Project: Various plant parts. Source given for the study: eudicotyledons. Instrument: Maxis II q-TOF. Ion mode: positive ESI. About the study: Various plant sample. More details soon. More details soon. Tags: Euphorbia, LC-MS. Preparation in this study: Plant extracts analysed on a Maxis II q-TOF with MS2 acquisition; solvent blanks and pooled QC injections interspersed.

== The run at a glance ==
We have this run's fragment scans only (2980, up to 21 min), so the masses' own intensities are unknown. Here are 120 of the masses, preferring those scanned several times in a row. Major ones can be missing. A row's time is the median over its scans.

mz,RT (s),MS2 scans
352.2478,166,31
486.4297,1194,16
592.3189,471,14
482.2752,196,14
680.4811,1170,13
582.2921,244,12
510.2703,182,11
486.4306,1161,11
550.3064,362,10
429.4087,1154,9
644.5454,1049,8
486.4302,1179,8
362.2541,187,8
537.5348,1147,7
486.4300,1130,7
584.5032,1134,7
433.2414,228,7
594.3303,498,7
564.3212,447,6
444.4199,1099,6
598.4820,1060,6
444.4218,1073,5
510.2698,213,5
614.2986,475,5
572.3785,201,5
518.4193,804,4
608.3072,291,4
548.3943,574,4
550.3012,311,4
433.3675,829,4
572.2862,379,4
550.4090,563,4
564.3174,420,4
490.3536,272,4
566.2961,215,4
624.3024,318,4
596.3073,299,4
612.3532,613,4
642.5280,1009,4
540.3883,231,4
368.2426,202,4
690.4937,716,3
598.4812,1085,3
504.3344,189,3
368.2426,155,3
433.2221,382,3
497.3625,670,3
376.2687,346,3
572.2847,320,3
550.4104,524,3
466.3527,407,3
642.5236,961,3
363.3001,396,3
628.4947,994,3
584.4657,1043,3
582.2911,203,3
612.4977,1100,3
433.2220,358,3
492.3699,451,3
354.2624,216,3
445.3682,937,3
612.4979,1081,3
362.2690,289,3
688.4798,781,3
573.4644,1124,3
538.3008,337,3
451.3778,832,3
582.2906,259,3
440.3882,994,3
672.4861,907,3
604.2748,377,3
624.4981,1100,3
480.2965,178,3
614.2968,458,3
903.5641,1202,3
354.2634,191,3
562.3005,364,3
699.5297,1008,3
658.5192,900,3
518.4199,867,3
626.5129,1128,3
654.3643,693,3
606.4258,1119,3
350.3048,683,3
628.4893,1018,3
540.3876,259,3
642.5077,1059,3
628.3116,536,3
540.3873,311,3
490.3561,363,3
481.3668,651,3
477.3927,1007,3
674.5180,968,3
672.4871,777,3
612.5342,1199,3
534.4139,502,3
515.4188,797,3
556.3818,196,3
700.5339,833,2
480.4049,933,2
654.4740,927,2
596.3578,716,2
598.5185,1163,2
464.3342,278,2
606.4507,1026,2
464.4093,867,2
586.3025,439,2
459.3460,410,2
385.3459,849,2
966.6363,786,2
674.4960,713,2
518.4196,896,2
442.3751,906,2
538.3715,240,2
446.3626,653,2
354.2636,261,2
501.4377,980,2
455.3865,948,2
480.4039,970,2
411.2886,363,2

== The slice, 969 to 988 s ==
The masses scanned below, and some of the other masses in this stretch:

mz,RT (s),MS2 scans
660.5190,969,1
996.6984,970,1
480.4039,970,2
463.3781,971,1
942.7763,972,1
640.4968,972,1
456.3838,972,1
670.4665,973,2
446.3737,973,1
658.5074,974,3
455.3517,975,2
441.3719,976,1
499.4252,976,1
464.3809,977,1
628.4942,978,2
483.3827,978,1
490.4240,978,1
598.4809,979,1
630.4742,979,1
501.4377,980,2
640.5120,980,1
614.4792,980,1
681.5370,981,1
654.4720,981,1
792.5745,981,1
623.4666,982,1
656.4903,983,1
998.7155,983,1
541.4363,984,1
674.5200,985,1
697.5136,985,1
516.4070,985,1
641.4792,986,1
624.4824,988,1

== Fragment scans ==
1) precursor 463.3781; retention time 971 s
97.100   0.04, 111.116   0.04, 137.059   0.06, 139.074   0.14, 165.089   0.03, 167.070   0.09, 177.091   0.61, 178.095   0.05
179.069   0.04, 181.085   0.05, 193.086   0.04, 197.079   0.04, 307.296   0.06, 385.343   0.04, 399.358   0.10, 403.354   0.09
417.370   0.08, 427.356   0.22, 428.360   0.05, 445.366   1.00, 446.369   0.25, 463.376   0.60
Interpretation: Assigned product ions: 445.366 C29H49O3+, 427.356 C29H47O2+, 177.091 C11H13O2+, 139.074 C8H11O2+. Ion formula C29H51O4+; adduct and structure open.

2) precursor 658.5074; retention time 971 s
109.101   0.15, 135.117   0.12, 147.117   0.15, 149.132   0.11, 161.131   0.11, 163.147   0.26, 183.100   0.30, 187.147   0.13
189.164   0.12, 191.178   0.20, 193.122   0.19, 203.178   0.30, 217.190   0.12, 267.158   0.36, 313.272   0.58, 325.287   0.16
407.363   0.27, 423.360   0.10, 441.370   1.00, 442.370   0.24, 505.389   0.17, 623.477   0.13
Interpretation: Best ion formula, uncertain: C40H68NO6+. Another ion of the same compound would help confirm this.

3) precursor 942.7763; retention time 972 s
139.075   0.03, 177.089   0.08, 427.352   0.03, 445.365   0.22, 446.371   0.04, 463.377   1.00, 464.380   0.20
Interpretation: Likely formula C29H50O4 ([2M+NH4]+, ion C58H104NO8+). Another ion of the same compound would help confirm this.

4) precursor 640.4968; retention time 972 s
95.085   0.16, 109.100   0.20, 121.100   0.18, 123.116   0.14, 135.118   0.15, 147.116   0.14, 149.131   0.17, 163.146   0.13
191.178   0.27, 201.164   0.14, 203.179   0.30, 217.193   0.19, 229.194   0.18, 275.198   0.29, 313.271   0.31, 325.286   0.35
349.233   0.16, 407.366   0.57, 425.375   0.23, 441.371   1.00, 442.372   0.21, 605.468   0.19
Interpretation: Fragment formulas: 441.371 C30H49O2+, 407.366 C30H47+, 325.286 C24H37+. Best ion formula, uncertain: C40H66NO5+. Likely class: Prenol lipids.

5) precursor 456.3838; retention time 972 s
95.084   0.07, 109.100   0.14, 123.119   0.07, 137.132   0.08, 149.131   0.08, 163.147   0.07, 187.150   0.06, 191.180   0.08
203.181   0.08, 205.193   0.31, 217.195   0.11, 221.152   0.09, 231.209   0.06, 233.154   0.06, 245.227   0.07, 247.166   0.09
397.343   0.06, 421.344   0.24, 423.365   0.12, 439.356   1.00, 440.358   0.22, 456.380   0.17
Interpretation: Assigned product ions: 439.356 C30H47O2+, 421.344 C30H45O+, 205.193 C15H25+. Likely formula C30H46O2 ([M+NH4]+, ion C30H50NO2+).

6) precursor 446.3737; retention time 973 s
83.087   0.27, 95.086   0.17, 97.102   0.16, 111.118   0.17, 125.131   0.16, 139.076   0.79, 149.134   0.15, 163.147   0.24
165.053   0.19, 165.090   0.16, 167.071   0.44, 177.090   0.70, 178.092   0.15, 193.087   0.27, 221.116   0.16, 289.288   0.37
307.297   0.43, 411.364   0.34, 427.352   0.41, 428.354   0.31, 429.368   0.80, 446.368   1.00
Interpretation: Low-mass fragments fit 125.131 C9H17+, 111.118 C8H15+, 97.102 C7H13+, 83.087 C6H11+. Ranked ion formulas (unconfirmed): C27H48N3O2+ 0.24. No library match.

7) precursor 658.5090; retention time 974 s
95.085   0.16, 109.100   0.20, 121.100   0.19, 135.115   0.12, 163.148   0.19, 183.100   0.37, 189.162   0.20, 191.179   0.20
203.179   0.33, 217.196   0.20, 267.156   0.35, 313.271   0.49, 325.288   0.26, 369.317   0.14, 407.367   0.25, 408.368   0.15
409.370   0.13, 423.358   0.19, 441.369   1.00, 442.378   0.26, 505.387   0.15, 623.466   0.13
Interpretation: Neutral losses: H2O + NH3 to 623.466. Likely formula C40H64O6 ([M+NH4]+, ion C40H68NO6+). This scan alone may not settle the call.

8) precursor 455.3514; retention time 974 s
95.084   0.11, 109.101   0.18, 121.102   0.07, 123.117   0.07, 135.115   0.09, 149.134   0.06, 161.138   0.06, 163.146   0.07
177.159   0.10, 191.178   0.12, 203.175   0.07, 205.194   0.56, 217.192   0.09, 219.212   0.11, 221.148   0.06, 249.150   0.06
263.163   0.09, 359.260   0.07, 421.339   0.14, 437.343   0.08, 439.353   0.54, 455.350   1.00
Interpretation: Ion formula C30H47O3+; adduct and structure open.

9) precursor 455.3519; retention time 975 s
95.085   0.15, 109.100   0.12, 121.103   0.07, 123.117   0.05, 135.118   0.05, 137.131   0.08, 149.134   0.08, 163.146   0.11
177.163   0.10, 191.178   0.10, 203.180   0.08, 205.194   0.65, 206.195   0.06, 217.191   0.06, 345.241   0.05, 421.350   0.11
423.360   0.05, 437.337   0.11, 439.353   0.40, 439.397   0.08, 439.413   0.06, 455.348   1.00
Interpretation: Ion formula C30H47O3+; adduct and structure open.

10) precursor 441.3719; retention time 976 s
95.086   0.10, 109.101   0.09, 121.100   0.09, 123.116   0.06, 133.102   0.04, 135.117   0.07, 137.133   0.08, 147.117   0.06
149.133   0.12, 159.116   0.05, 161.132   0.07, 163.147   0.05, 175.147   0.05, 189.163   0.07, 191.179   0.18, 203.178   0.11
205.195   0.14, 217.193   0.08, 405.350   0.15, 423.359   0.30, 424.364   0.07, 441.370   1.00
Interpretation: Ion formula C30H49O2+; adduct and structure open.

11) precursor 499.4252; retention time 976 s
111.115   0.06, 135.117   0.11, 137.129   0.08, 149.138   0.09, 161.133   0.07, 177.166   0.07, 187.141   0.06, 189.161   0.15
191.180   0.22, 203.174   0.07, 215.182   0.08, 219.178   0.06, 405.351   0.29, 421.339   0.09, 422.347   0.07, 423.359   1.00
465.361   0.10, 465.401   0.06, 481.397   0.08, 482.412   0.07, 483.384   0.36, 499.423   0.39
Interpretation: Ion formula C32H55N2O2+; adduct and structure open. Another ion of the same compound would help confirm this.

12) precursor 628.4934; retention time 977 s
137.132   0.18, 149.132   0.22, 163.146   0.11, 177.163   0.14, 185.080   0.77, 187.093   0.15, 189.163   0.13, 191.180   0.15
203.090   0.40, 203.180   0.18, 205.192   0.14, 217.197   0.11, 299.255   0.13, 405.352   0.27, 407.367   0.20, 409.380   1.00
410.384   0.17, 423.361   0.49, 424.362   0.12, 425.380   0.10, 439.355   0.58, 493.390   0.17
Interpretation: Likely formula C39H62O5 ([M+NH4]+, ion C39H66NO5+).

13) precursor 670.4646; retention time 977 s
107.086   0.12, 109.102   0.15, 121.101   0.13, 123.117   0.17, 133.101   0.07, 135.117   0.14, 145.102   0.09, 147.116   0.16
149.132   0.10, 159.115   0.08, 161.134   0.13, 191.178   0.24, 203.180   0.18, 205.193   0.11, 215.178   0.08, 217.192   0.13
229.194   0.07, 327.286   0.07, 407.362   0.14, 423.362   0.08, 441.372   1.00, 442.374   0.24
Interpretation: Assigned ions: 441.372 C30H49O2+, 407.362 C30H47+, 217.192 C16H25+, 147.116 C11H15+, 109.102 C8H13+, 107.086 C8H11+. Likely formula C40H60O7 ([M+NH4]+, ion C40H64NO7+). Likely class: Prenol lipids.

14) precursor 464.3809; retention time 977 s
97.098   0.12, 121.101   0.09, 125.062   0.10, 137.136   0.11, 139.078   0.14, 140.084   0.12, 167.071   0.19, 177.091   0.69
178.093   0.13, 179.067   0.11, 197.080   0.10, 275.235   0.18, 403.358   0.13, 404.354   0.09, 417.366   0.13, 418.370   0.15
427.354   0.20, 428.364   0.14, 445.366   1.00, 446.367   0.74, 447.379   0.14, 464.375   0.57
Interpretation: Neutral losses: H2O to 446.367. Best ion formula, uncertain: C29H51O4+. The selected precursor is its M+1 isotope peak.

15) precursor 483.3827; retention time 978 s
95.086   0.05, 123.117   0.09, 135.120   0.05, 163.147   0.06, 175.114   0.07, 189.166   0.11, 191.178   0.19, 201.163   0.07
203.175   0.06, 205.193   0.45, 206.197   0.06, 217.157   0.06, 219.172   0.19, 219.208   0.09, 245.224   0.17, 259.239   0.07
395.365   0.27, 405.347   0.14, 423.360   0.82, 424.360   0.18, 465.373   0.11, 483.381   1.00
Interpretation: Neutral losses: H2O to 465.373, C2H4O2 to 423.360. Likely formula C32H50O3 ([M+H]+, ion C32H51O3+).

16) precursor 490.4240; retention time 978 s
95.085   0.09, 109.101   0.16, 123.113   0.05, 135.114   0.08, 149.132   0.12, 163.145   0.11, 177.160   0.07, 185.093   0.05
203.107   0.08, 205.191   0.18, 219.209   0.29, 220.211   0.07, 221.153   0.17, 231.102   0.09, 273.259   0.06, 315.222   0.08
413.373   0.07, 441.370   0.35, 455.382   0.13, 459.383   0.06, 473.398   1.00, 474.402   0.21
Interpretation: Neutral losses: NH3 to 473.398. Assigned product ions: 473.398 C31H53O3+, 441.370 C30H49O2+, 219.209 C16H27+. Best ion formula, uncertain: C31H56NO3+.

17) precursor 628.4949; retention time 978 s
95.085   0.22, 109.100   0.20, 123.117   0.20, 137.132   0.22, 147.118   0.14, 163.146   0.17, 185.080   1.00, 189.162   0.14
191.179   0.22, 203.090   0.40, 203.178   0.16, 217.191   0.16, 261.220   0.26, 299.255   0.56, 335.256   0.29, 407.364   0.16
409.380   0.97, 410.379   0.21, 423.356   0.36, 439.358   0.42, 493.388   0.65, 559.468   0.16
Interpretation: Fragment formulas: 493.388 C30H53O5+, 439.358 C30H47O2+, 409.380 C30H49+, 299.255 C18H35O3+, 203.090 C9H15O5+, 185.080 C9H13O4+. Ion formula C39H66NO5+; adduct and structure open.

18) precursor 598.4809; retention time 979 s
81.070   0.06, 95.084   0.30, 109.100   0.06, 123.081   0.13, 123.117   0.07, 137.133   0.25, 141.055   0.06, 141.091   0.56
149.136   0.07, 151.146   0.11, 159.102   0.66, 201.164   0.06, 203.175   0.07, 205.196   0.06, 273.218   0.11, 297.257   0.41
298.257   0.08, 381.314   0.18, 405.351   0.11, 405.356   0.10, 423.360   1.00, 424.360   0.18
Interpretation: Assigned product ions: 423.360 C30H47O+, 159.102 C8H15O3+, 141.091 C8H13O2+. Best ion formula, uncertain: C38H64NO4+.

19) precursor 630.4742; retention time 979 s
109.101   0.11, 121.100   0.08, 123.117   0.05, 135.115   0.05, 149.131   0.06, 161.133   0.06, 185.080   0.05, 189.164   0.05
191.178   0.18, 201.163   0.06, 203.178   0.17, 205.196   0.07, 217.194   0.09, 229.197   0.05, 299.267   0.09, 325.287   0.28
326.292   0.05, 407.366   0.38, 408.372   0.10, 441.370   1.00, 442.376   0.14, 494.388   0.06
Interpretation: Assigned product ions: 441.370 C30H49O2+, 407.366 C30H47+. Best ion formula, uncertain: C38H64NO6+.
Ranked candidates for C38H60O6 [M+NH4]+: C=C(C)C1CCC2(C(O)CC(=O)CC(=O)OCC)CCC3(C)C(CCC4C5(C)CCC(OC(C)=O)C(C)(C)C5CCC43C)C12 4%; C=C(C)C1CCC2(COC(=O)C3COC(C)(C)O3)CCC3(C)C(CCC4C5(C)CCC(OC(C)=O)C(C)(C)C5CCC43C)C12 4%; CC(=O)OC1CCC2(C)C(CCC3(C)C2CC=C2C4C(C)C(C)CCC4(C(=O)OCOC(=O)C(C)(C)C)CCC23C)C1(C)C 3%; other 89%

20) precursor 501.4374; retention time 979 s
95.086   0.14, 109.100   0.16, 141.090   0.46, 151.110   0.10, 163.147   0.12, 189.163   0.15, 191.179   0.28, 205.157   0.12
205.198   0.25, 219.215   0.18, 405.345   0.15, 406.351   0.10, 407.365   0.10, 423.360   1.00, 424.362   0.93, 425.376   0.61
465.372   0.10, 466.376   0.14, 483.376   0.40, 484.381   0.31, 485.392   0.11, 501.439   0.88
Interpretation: Best ion formula, uncertain: C32H57N2O2+. Another ion of the same compound would help confirm this.

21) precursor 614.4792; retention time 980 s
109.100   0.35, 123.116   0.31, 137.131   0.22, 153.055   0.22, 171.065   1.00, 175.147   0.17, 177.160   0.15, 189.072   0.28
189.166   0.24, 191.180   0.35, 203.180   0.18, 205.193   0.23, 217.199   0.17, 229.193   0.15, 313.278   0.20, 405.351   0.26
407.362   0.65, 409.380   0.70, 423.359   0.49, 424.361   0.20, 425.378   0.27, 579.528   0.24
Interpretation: Best ion formula, uncertain: C38H64NO5+.

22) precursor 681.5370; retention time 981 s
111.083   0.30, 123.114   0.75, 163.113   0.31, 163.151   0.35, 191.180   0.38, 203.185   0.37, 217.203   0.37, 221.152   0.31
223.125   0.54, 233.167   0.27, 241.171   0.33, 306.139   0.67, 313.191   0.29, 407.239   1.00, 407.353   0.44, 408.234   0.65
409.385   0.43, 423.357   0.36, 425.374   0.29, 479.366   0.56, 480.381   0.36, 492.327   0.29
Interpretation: Best ion formula, uncertain: C39H73N2O7+. Another ion of the same compound would help confirm this.

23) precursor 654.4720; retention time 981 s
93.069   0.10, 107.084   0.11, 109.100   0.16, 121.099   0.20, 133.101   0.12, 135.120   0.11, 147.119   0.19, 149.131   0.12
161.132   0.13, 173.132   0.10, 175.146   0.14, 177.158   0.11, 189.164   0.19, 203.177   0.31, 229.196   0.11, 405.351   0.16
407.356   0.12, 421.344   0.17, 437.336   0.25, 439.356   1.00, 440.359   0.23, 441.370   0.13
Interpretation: Fragments: 439.356 C30H47O2+, 437.336 C30H45O2+, 421.344 C30H45O+, 109.100 C8H13+. Best ion formula, uncertain: C40H64NO6+.

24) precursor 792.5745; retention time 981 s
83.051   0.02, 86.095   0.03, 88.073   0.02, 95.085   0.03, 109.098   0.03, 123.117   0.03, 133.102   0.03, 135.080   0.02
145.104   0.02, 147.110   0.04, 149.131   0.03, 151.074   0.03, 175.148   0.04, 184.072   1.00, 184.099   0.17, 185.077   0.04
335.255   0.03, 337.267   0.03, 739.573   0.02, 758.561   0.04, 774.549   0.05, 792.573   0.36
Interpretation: Likely the lipid PC 34:1;O2 (C42H82NO10P, [M+H]+).

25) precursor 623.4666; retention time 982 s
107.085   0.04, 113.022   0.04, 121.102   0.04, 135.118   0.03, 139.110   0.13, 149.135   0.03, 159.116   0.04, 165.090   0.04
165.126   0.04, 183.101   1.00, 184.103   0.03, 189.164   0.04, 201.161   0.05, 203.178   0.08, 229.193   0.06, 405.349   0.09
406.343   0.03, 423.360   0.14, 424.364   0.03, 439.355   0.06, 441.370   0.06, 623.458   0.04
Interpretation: Likely formula C40H62O5 ([M+H]+, ion C40H63O5+). Likely class: Prenol lipids.
Ranked candidates for C40H62O5 [M+H]+: C=CCOC(=O)CC(C)(C)CC(=O)OC1CCC2(C)C(CCC3(C)C2CCC2C4C(C(=C)C)CCC4(C=O)CCC23C)C1(C)C 38%; other 62%

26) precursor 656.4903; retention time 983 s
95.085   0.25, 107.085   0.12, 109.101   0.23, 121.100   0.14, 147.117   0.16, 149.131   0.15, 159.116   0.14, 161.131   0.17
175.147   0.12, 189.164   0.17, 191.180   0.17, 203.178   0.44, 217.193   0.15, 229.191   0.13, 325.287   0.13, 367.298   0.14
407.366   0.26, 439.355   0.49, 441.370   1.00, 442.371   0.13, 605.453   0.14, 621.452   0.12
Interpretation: Neutral losses: H2O + NH3 to 621.452. Best ion formula, uncertain: C40H66NO6+.

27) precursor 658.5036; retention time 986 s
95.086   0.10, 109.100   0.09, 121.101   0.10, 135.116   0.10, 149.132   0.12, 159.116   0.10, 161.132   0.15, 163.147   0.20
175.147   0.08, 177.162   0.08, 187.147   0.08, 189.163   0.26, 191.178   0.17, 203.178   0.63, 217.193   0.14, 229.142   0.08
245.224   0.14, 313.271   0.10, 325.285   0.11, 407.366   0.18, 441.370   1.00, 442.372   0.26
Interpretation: Likely formula C40H64O6 ([M+NH4]+, ion C40H68NO6+).

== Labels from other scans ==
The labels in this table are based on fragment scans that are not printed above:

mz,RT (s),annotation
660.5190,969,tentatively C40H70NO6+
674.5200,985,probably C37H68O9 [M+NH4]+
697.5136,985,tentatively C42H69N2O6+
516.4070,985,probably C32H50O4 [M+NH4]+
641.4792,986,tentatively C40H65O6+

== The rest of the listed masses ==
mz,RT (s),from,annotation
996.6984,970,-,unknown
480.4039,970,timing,probably [M+NH4]+ of the molecule that gives 942.7763 (C29H50O4)
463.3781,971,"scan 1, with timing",probably [M+H]+ of the molecule that gives 942.7763 (C29H50O4)
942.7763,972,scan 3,probably C29H50O4 [2M+NH4]+
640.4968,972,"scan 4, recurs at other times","tentatively C40H66NO5+ (perhaps background, or a peak's tail)"
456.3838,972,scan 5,probably C30H46O2 [M+NH4]+
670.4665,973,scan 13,probably C40H60O7 [M+NH4]+
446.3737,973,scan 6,unknown
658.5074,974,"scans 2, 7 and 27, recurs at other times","probably C40H64O6 [M+NH4]+ (perhaps background, or a peak's tail)"
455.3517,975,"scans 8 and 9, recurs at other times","C30H47O3+ (perhaps background, or a peak's tail)"
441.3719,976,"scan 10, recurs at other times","C30H49O2+ (perhaps background, or a peak's tail)"
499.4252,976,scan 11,probably C32H55N2O2+
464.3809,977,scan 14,perhaps an isotope peak of C29H51O4+
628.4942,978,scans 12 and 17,probably C39H62O5 [M+NH4]+
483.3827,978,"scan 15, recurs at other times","probably C32H50O3 [M+H]+ (perhaps background, or a peak's tail)"
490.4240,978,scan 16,tentatively C31H56NO3+
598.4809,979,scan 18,tentatively C38H64NO4+
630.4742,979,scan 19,tentatively C38H64NO6+
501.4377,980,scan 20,tentatively C32H57N2O2+
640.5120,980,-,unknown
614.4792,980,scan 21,tentatively C38H64NO5+
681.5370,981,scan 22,tentatively C39H73N2O7+
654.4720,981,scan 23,tentatively C40H64NO6+
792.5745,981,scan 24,"likely PC 34:1;O2, C42H82NO10P [M+H]+"
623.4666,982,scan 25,probably C40H62O5 [M+H]+
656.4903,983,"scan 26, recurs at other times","tentatively C40H66NO6+ (perhaps background, or a peak's tail)"
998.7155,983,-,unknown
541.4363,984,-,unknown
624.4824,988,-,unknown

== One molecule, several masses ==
- At 972 s, 3 masses probably come from one molecule, C29H50O4: 942.7763 [2M+NH4]+, 463.3781 [M+H]+ and 480.4039 [M+NH4]+.